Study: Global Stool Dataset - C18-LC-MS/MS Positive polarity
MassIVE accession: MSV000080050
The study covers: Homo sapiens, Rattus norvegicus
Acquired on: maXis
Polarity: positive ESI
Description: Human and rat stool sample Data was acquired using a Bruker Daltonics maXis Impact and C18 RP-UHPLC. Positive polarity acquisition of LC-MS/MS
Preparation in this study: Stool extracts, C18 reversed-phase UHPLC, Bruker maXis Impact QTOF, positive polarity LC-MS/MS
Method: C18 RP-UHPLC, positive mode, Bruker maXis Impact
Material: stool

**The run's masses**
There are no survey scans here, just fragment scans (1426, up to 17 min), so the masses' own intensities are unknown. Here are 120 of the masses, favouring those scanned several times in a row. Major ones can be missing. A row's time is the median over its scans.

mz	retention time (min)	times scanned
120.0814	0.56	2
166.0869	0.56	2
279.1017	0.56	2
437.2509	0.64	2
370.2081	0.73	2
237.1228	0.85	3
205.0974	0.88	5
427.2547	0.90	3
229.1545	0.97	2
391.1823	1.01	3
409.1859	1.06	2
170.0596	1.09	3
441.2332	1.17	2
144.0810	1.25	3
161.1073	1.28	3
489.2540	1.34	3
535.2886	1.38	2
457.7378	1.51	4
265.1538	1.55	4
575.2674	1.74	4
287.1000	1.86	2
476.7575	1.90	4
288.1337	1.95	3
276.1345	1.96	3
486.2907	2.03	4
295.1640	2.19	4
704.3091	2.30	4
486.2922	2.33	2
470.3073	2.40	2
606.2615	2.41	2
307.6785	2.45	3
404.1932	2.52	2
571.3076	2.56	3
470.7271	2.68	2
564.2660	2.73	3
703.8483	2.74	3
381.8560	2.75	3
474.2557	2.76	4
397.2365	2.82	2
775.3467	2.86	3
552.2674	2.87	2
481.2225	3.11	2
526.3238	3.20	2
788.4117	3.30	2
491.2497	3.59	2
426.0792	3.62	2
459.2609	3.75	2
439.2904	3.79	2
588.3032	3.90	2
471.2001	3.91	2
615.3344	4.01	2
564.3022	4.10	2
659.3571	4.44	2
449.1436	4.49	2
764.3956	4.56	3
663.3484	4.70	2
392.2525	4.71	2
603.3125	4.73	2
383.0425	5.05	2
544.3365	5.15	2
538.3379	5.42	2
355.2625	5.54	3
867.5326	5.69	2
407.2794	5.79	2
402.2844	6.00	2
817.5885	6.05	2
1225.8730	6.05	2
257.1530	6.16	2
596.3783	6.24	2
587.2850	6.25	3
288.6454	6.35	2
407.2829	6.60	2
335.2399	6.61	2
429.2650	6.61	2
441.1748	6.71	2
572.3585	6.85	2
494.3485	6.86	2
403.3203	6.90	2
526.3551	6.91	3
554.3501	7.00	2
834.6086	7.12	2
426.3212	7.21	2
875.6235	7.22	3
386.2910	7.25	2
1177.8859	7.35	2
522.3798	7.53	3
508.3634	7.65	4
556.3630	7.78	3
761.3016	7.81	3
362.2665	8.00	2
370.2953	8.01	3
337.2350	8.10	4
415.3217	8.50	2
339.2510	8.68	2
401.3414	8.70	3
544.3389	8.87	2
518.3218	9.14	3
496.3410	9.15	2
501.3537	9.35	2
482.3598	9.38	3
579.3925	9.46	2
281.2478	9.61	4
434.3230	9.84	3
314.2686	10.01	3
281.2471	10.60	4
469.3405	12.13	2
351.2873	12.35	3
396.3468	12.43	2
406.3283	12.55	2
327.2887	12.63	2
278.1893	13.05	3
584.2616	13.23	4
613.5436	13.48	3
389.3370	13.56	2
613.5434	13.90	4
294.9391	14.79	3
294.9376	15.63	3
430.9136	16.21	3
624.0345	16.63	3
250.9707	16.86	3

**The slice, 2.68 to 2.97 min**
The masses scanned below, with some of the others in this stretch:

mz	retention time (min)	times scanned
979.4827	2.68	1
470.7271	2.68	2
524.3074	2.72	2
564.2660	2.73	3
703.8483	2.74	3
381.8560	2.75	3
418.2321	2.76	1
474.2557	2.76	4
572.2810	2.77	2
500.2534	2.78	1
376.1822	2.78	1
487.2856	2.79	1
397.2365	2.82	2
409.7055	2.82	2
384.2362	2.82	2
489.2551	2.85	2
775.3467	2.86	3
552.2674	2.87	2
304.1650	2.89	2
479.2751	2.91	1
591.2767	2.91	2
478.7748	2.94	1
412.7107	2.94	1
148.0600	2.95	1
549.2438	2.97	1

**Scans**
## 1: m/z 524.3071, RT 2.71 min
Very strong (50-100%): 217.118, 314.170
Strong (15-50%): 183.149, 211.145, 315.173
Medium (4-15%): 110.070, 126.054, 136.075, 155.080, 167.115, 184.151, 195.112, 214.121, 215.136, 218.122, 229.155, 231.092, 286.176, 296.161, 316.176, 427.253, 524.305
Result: Ion C25H42N5O7+, likely [M+H]+ of C25H41N5O7; structure open. Estimated probability 0.95. Class: Polypeptides.
Structure candidates for C25H41N5O7 [M+H]+, most likely first: 10% CCC(C)C(NC(=O)C1CCCN1)C(=O)N1CCCC1C(=O)N1CCCC1C(=O)NC(C(=O)O)C(C)O (in silico); 4% CC(C)CC(NC(=O)C1CCCN1)C(=O)N1CCCC1C(=O)N1CCCC1C(=O)NC(C(=O)O)C(C)O (in silico); 86% not listed
Peak formulas, by exact mass: 126.054: C6H8NO2+; 136.075: C8H10NO+; 155.080: C7H11N2O2+; 183.149: C10H19N2O+; 195.112: C10H15N2O2+; 211.145: C11H19N2O2+; 214.121: C14H16NO+; 217.118: C9H17N2O4+; 229.155: C11H21N2O3+; 286.176: C13H24N3O4+; 296.161: C14H22N3O4+; 314.170: C14H24N3O5+; 427.253: C20H35N4O6+ (C5H7NO lost); 524.305: precursor

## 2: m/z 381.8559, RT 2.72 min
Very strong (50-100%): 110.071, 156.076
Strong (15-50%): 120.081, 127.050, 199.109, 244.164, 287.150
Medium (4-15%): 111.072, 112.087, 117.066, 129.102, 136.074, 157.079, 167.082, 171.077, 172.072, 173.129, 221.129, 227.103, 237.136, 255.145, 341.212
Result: Small ions: 129.102 C6H13N2O+, 120.081 C8H10N+. Possible markers: 120.081 (phenylalanine immonium).

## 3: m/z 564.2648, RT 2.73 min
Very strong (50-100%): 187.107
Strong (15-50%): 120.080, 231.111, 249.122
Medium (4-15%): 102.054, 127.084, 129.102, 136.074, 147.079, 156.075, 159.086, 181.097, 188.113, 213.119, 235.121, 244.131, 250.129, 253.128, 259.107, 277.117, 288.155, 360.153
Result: Ion C26H38N5O9+, likely [M+H]+ of C26H37N5O9; structure open. Estimated probability 0.95. Class: Polypeptides.
Structure candidates for C26H37N5O9 [M+H]+, most likely first: 20% CC(NC(=O)C1CCCN1C(=O)C(NC(=O)C(Cc1ccccc1)NC(=O)C(N)CCC(=O)O)C(C)O)C(=O)O (in silico); 80% not listed
Peak formulas, by exact mass: 102.054: C4H8NO2+; 120.080: C8H10N+; 129.102: C6H13N2O+; 181.097: C9H13N2O2+; 187.107: C8H15N2O3+; 213.119: C5H17N4O5+; 235.121: C16H15N2+; 259.107: C14H15N2O3+; 288.155: C12H22N3O5+

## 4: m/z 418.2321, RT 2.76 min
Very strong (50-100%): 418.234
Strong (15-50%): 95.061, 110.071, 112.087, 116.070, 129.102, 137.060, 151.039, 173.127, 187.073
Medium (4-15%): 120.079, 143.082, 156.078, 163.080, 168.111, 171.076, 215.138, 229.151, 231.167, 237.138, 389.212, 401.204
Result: Neutral losses: NH3 to 401.204. Small ions: 171.076 C7H11N2O3+, 116.070 C5H10NO2+, 95.061 C5H7N2+.

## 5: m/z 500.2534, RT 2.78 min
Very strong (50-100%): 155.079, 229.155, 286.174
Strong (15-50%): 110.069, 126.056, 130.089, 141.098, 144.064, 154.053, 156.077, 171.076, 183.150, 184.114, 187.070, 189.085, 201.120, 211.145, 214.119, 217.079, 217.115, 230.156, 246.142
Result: Small ions: 171.076 C7H11N2O3+.

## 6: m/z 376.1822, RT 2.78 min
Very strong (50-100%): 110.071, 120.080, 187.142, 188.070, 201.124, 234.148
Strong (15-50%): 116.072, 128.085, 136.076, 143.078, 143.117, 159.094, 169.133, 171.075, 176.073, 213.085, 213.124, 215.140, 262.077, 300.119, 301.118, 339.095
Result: Small ions: 136.076 C8H10NO+, 120.080 C8H10N+. Possible markers: 136.076 (tyrosine immonium), 120.080 (phenylalanine immonium).

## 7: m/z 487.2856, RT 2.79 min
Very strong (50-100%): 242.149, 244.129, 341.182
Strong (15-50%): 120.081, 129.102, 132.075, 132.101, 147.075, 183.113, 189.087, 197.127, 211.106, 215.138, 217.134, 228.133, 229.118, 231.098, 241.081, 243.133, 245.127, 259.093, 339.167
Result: Small ions: 120.081 C8H10N+. Possible markers: 120.081 (phenylalanine immonium).

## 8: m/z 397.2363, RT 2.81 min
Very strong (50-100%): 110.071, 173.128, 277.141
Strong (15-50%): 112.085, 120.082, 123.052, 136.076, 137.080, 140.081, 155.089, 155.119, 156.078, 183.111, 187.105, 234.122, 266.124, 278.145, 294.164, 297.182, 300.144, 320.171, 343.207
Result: Small ions: 140.081 C6H10N3O+, 136.076 C8H10NO+, 110.071 C5H8N3+. Possible markers: 136.076 (tyrosine immonium), 110.071 (histidine immonium).

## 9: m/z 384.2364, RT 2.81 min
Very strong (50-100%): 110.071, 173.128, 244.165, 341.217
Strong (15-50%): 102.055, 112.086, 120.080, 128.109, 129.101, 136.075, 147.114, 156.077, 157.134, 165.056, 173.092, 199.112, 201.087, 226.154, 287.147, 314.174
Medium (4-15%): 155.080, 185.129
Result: Small ions: 157.134 C8H17N2O+, 120.080 C8H10N+, 102.055 C4H8NO2+. Possible markers: 120.080 (phenylalanine immonium).

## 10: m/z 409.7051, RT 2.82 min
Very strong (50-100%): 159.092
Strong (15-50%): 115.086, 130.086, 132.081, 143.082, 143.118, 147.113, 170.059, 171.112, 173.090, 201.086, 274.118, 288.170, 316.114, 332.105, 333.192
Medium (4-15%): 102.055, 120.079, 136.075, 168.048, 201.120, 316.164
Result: Small ions: 143.118 C7H15N2O+, 132.081 C9H10N+, 115.086 C5H11N2O+, 102.055 C4H8NO2+.

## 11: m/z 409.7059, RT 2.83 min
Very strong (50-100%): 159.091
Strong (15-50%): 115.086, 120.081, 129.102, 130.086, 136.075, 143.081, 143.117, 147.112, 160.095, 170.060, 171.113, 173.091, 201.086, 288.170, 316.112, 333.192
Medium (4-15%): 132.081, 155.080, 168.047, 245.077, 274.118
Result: Small ions: 159.091 C10H11N2+, 147.112 C6H15N2O2+, 132.081 C9H10N+, 120.081 C8H10N+, 115.086 C5H11N2O+. Possible markers: 159.091 (tryptophan immonium), 120.081 (phenylalanine immonium).

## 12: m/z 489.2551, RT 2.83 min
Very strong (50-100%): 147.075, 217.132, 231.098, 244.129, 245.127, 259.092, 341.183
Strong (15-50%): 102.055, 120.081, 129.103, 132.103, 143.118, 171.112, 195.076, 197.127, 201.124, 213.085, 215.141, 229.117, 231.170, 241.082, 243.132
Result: Ion C21H37N4O9+, likely [M+H]+ of C21H36N4O9; structure open. Estimated probability 0.75.
Structure candidates for C21H36N4O9 [M+H]+, most likely first: 8% CC(C)CC(NC(=O)C(CCC(=O)O)NC(=O)C(N)CCC(=O)O)C(=O)NC(C(=O)O)C(C)C (in silico); 5% CCC(C)C(NC(=O)C(CCC(=O)O)NC(=O)C(N)CCC(=O)O)C(=O)NC(C(=O)O)C(C)C (in silico); 87% not listed
Peak formulas, by exact mass: 102.055: C4H8NO2+; 120.081: C8H10N+; 129.103: C6H13N2O+; 132.103: C6H14NO2+; 143.118: C7H15N2O+; 147.075: C5H11N2O3+; 171.112: C8H15N2O2+; 195.076: C9H11N2O3+; 197.127: C10H17N2O2+; 201.124: C9H17N2O3+; 213.085: C9H13N2O4+; 217.132: C13H17N2O+; 229.117: C10H17N2O4+; 231.098: C9H15N2O5+; 231.170: C11H23N2O3+; 241.082: C10H13N2O5+; 243.132: C11H19N2O4+; 244.129: C10H18N3O4+; 245.127: C14H17N2O2+; 259.092: C10H15N2O6+

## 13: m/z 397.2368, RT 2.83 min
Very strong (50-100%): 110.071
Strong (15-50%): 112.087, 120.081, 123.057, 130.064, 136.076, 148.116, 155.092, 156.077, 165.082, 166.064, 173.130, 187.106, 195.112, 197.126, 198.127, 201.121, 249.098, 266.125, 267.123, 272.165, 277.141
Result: Small ions: 120.081 C8H10N+. Possible markers: 120.081 (phenylalanine immonium).

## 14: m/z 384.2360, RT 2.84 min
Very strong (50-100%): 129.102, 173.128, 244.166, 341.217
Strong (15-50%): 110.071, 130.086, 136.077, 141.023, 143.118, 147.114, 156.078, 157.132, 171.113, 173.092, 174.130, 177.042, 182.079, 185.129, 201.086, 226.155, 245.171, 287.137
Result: Small ions: 143.118 C7H15N2O+.

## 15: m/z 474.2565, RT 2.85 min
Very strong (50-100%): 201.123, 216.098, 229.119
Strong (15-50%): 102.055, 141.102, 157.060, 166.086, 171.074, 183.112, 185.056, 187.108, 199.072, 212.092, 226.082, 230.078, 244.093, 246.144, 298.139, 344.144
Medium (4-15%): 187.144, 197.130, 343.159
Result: The ion is C20H36N5O8+. A better scan would help confirm this. Estimated probability 0.94.
Peak formulas, by exact mass: 102.055: C4H8NO2+; 141.102: C7H13N2O+; 157.060: C6H9N2O3+; 166.086: C9H12NO2+; 171.074: C5H9N5O2+•; 183.112: C9H15N2O2+; 185.056: C7H9N2O4+; 187.108: C8H15N2O3+; 187.144: C9H19N2O2+; 199.072: C8H11N2O4+; 201.123: C9H17N2O3+; 216.098: C8H14N3O4+; 226.082: C9H12N3O4+; 229.119: C10H17N2O4+; 244.093: C9H14N3O5+; 246.144: C10H20N3O4+; 298.139: C13H20N3O5+; 343.159: C14H23N4O6+; 344.144: C14H22N3O7+

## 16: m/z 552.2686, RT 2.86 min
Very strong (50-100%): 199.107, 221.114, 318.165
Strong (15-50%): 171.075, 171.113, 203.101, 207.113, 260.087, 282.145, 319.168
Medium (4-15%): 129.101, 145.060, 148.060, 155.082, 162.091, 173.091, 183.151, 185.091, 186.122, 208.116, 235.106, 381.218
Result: Ion C25H38N5O9+, likely [M+H]+ of C25H37N5O9; structure open. Estimated probability 0.87.
Structure candidates for C25H37N5O9 [M+H]+, most likely first: 19% CC(O)C(NC(=O)C(NC(=O)C1CCCN1C(=O)C(Cc1ccccc1)NC(=O)C(N)CO)C(C)O)C(=O)O (in silico); 81% not listed
Peak formulas, by exact mass: 129.101: C6H13N2O+; 145.060: C5H9N2O3+; 148.060: C5H10NO4+; 155.082: C7H11N2O2+; 162.091: C10H12NO+; 171.113: C8H15N2O2+; 173.091: C7H13N2O3+; 185.091: C8H13N2O3+; 186.122: C8H16N3O2+; 199.107: C9H15N2O3+; 203.101: C8H15N2O4+; 207.113: C11H15N2O2+; 221.114: C8H17N2O5+; 260.087: C9H14N3O6+; 282.145: C13H20N3O4+; 318.165: C13H24N3O6+; 381.218: C23H29N2O3+

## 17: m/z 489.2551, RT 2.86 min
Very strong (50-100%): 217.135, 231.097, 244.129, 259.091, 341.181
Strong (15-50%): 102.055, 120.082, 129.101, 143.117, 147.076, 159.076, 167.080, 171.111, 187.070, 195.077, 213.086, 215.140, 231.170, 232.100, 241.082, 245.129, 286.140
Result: Ion C21H37N4O9+, likely [M+H]+ of C21H36N4O9; structure open. Estimated probability 0.76.
Structure candidates for C21H36N4O9 [M+H]+, most likely first: 8% CC(C)CC(NC(=O)C(CCC(=O)O)NC(=O)C(N)CCC(=O)O)C(=O)NC(C(=O)O)C(C)C (in silico); 5% CCC(C)C(NC(=O)C(CCC(=O)O)NC(=O)C(N)CCC(=O)O)C(=O)NC(C(=O)O)C(C)C (in silico); 87% not listed
Peak formulas, by exact mass: 102.055: C4H8NO2+; 120.082: C8H10N+; 129.101: C6H13N2O+; 143.117: C7H15N2O+; 147.076: C5H11N2O3+; 159.076: C6H11N2O3+; 167.080: C8H11N2O2+; 171.111: C8H15N2O2+; 187.070: C7H11N2O4+; 195.077: C9H11N2O3+; 213.086: C9H13N2O4+; 215.140: C10H19N2O3+; 231.097: C9H15N2O5+; 231.170: C11H23N2O3+; 241.082: C10H13N2O5+; 244.129: C10H18N3O4+; 245.129: C14H17N2O2+; 259.091: C10H15N2O6+; 286.140: C12H20N3O5+

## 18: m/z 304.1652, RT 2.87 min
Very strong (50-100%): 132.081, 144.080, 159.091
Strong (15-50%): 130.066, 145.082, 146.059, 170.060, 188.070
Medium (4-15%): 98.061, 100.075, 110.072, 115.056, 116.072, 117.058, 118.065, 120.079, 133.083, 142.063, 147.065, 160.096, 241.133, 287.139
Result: [M+H]+ of C16H21N3O3; probably tryptophylvaline, CC(C)C(NC(=O)C(N)Cc1c[nH]c2ccccc12)C(=O)O or a near isomer. Estimated probability 0.70. Class: Carboxylic acids and derivatives.
Peak formulas, by exact mass: 98.061: C5H8NO+; 100.075: C5H10NO+; 110.072: C5H8N3+; 116.072: C5H10NO2+; 118.065: C8H8N+; 120.079: C8H10N+; 130.066: C9H8N+; 132.081: C9H10N+; 144.080: C10H10N+; 146.059: C9H8NO+; 159.091: C10H11N2+; 170.060: C11H8NO+; 188.070: C11H10NO2+; 241.133: C15H17N2O+ (CH5NO2 lost); 287.139: C16H19N2O3+ (NH3 lost)

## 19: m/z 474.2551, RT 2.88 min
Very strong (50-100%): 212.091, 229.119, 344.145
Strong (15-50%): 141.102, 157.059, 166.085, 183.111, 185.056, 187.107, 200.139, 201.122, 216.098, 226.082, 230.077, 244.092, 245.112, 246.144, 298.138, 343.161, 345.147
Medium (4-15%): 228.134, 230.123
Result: The ion is C20H36N5O8+. Estimated probability 0.96.
Peak formulas, by exact mass: 141.102: C7H13N2O+; 166.085: C9H12NO2+; 185.056: C7H9N2O4+; 187.107: C8H15N2O3+; 200.139: C9H18N3O2+; 201.122: C9H17N2O3+; 216.098: C8H14N3O4+; 226.082: C9H12N3O4+; 228.134: C10H18N3O3+; 229.119: C10H17N2O4+; 230.077: C8H12N3O5+; 244.092: C9H14N3O5+; 245.112: C10H17N2O5+; 246.144: C10H20N3O4+; 298.138: C13H20N3O5+; 343.161: C14H23N4O6+; 344.145: C14H22N3O7+

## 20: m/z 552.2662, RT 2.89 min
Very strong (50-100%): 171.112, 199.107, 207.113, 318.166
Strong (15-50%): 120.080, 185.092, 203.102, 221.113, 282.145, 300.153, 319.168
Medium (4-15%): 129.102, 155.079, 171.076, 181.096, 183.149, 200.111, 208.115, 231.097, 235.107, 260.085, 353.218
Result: Ion C25H38N5O9+, likely [M+H]+ of C25H37N5O9; structure open. Estimated probability 0.90. Class: Polypeptides.
Structure candidates for C25H37N5O9 [M+H]+, most likely first: 19% CC(O)C(NC(=O)C(NC(=O)C1CCCN1C(=O)C(Cc1ccccc1)NC(=O)C(N)CO)C(C)O)C(=O)O (in silico); 81% not listed
Peak formulas, by exact mass: 120.080: C8H10N+; 129.102: C6H13N2O+; 171.076: C7H11N2O3+; 171.112: C8H15N2O2+; 181.096: C9H13N2O2+; 183.149: C10H19N2O+; 185.092: C8H13N2O3+; 199.107: C9H15N2O3+; 203.102: C8H15N2O4+; 207.113: C11H15N2O2+; 221.113: C8H17N2O5+; 231.097: C9H15N2O5+; 235.107: C12H15N2O3+; 282.145: C13H20N3O4+; 300.153: C13H22N3O5+; 318.166: C13H24N3O6+

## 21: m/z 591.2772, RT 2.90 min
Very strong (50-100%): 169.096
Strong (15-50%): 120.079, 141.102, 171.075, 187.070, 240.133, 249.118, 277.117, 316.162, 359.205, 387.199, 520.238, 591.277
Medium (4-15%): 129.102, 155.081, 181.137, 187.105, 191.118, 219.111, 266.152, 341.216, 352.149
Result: Unassigned.

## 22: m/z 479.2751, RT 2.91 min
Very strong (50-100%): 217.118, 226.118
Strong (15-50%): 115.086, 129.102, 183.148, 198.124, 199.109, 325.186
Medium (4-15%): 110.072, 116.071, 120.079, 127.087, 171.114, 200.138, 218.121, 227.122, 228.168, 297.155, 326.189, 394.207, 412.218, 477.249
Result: Small ions: 116.071 C5H10NO2+, 115.086 C5H11N2O+.

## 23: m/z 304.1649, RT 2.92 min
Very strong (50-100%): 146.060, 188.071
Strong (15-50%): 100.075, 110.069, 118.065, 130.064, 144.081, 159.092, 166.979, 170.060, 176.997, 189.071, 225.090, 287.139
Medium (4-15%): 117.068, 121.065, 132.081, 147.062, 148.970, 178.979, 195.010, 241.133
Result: [M+H]+ of C16H21N3O3; a weak lead is Val-trp, CC(C)C(N)C(=O)NC(Cc1c[nH]c2ccccc12)C(=O)O or something close to it. Estimated probability 0.57. Class: Carboxylic acids and derivatives.
Peak formulas, by exact mass: 100.075: C5H10NO+; 118.065: C8H8N+; 121.065: C8H9O+; 130.064: C9H8N+; 132.081: C9H10N+; 144.081: C10H10N+; 146.060: C9H8NO+; 159.092: C10H11N2+; 170.060: C11H8NO+; 188.071: C11H10NO2+; 225.090: C15H13O2+; 241.133: C15H17N2O+ (CH5NO2 lost); 287.139: C16H19N2O3+ (NH3 lost)

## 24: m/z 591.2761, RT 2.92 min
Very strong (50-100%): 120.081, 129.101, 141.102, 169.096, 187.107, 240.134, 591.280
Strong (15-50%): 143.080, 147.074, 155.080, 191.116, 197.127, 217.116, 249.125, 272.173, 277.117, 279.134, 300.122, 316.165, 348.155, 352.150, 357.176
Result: Small ions: 120.081 C8H10N+. Possible markers: 120.081 (phenylalanine immonium).

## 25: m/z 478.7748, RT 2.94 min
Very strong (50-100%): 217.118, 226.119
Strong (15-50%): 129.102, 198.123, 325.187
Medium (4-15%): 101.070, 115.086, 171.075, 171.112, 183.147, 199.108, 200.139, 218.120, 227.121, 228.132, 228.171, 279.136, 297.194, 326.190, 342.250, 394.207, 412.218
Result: Small ions: 115.086 C5H11N2O+, 101.070 C4H9N2O+.

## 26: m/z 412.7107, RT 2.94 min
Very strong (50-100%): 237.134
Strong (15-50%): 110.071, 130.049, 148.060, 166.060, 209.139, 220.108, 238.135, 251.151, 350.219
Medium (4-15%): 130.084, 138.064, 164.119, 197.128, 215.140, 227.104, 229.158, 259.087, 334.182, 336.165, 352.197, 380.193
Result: Small ions: 130.049 C5H8NO3+.

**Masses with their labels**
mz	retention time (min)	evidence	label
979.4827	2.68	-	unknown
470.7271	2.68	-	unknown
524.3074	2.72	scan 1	probably C25H41N5O7 [M+H]+
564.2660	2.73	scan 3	probably C26H37N5O9 [M+H]+
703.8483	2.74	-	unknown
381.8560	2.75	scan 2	unknown
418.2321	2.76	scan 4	unknown
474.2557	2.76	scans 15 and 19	probably C20H36N5O8+
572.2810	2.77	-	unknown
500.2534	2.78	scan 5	unknown
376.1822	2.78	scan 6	unknown
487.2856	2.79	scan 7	unknown
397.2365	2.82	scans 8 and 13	unknown
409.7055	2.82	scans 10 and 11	unknown
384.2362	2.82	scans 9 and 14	unknown
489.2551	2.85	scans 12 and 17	probably C21H36N4O9 [M+H]+
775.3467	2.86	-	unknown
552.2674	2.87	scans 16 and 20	probably C25H37N5O9 [M+H]+
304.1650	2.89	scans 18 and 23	likely tryptophylvaline or an isomer, C16H21N3O3 [M+H]+
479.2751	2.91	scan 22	unknown
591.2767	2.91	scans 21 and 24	unknown
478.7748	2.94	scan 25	unknown
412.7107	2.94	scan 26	unknown
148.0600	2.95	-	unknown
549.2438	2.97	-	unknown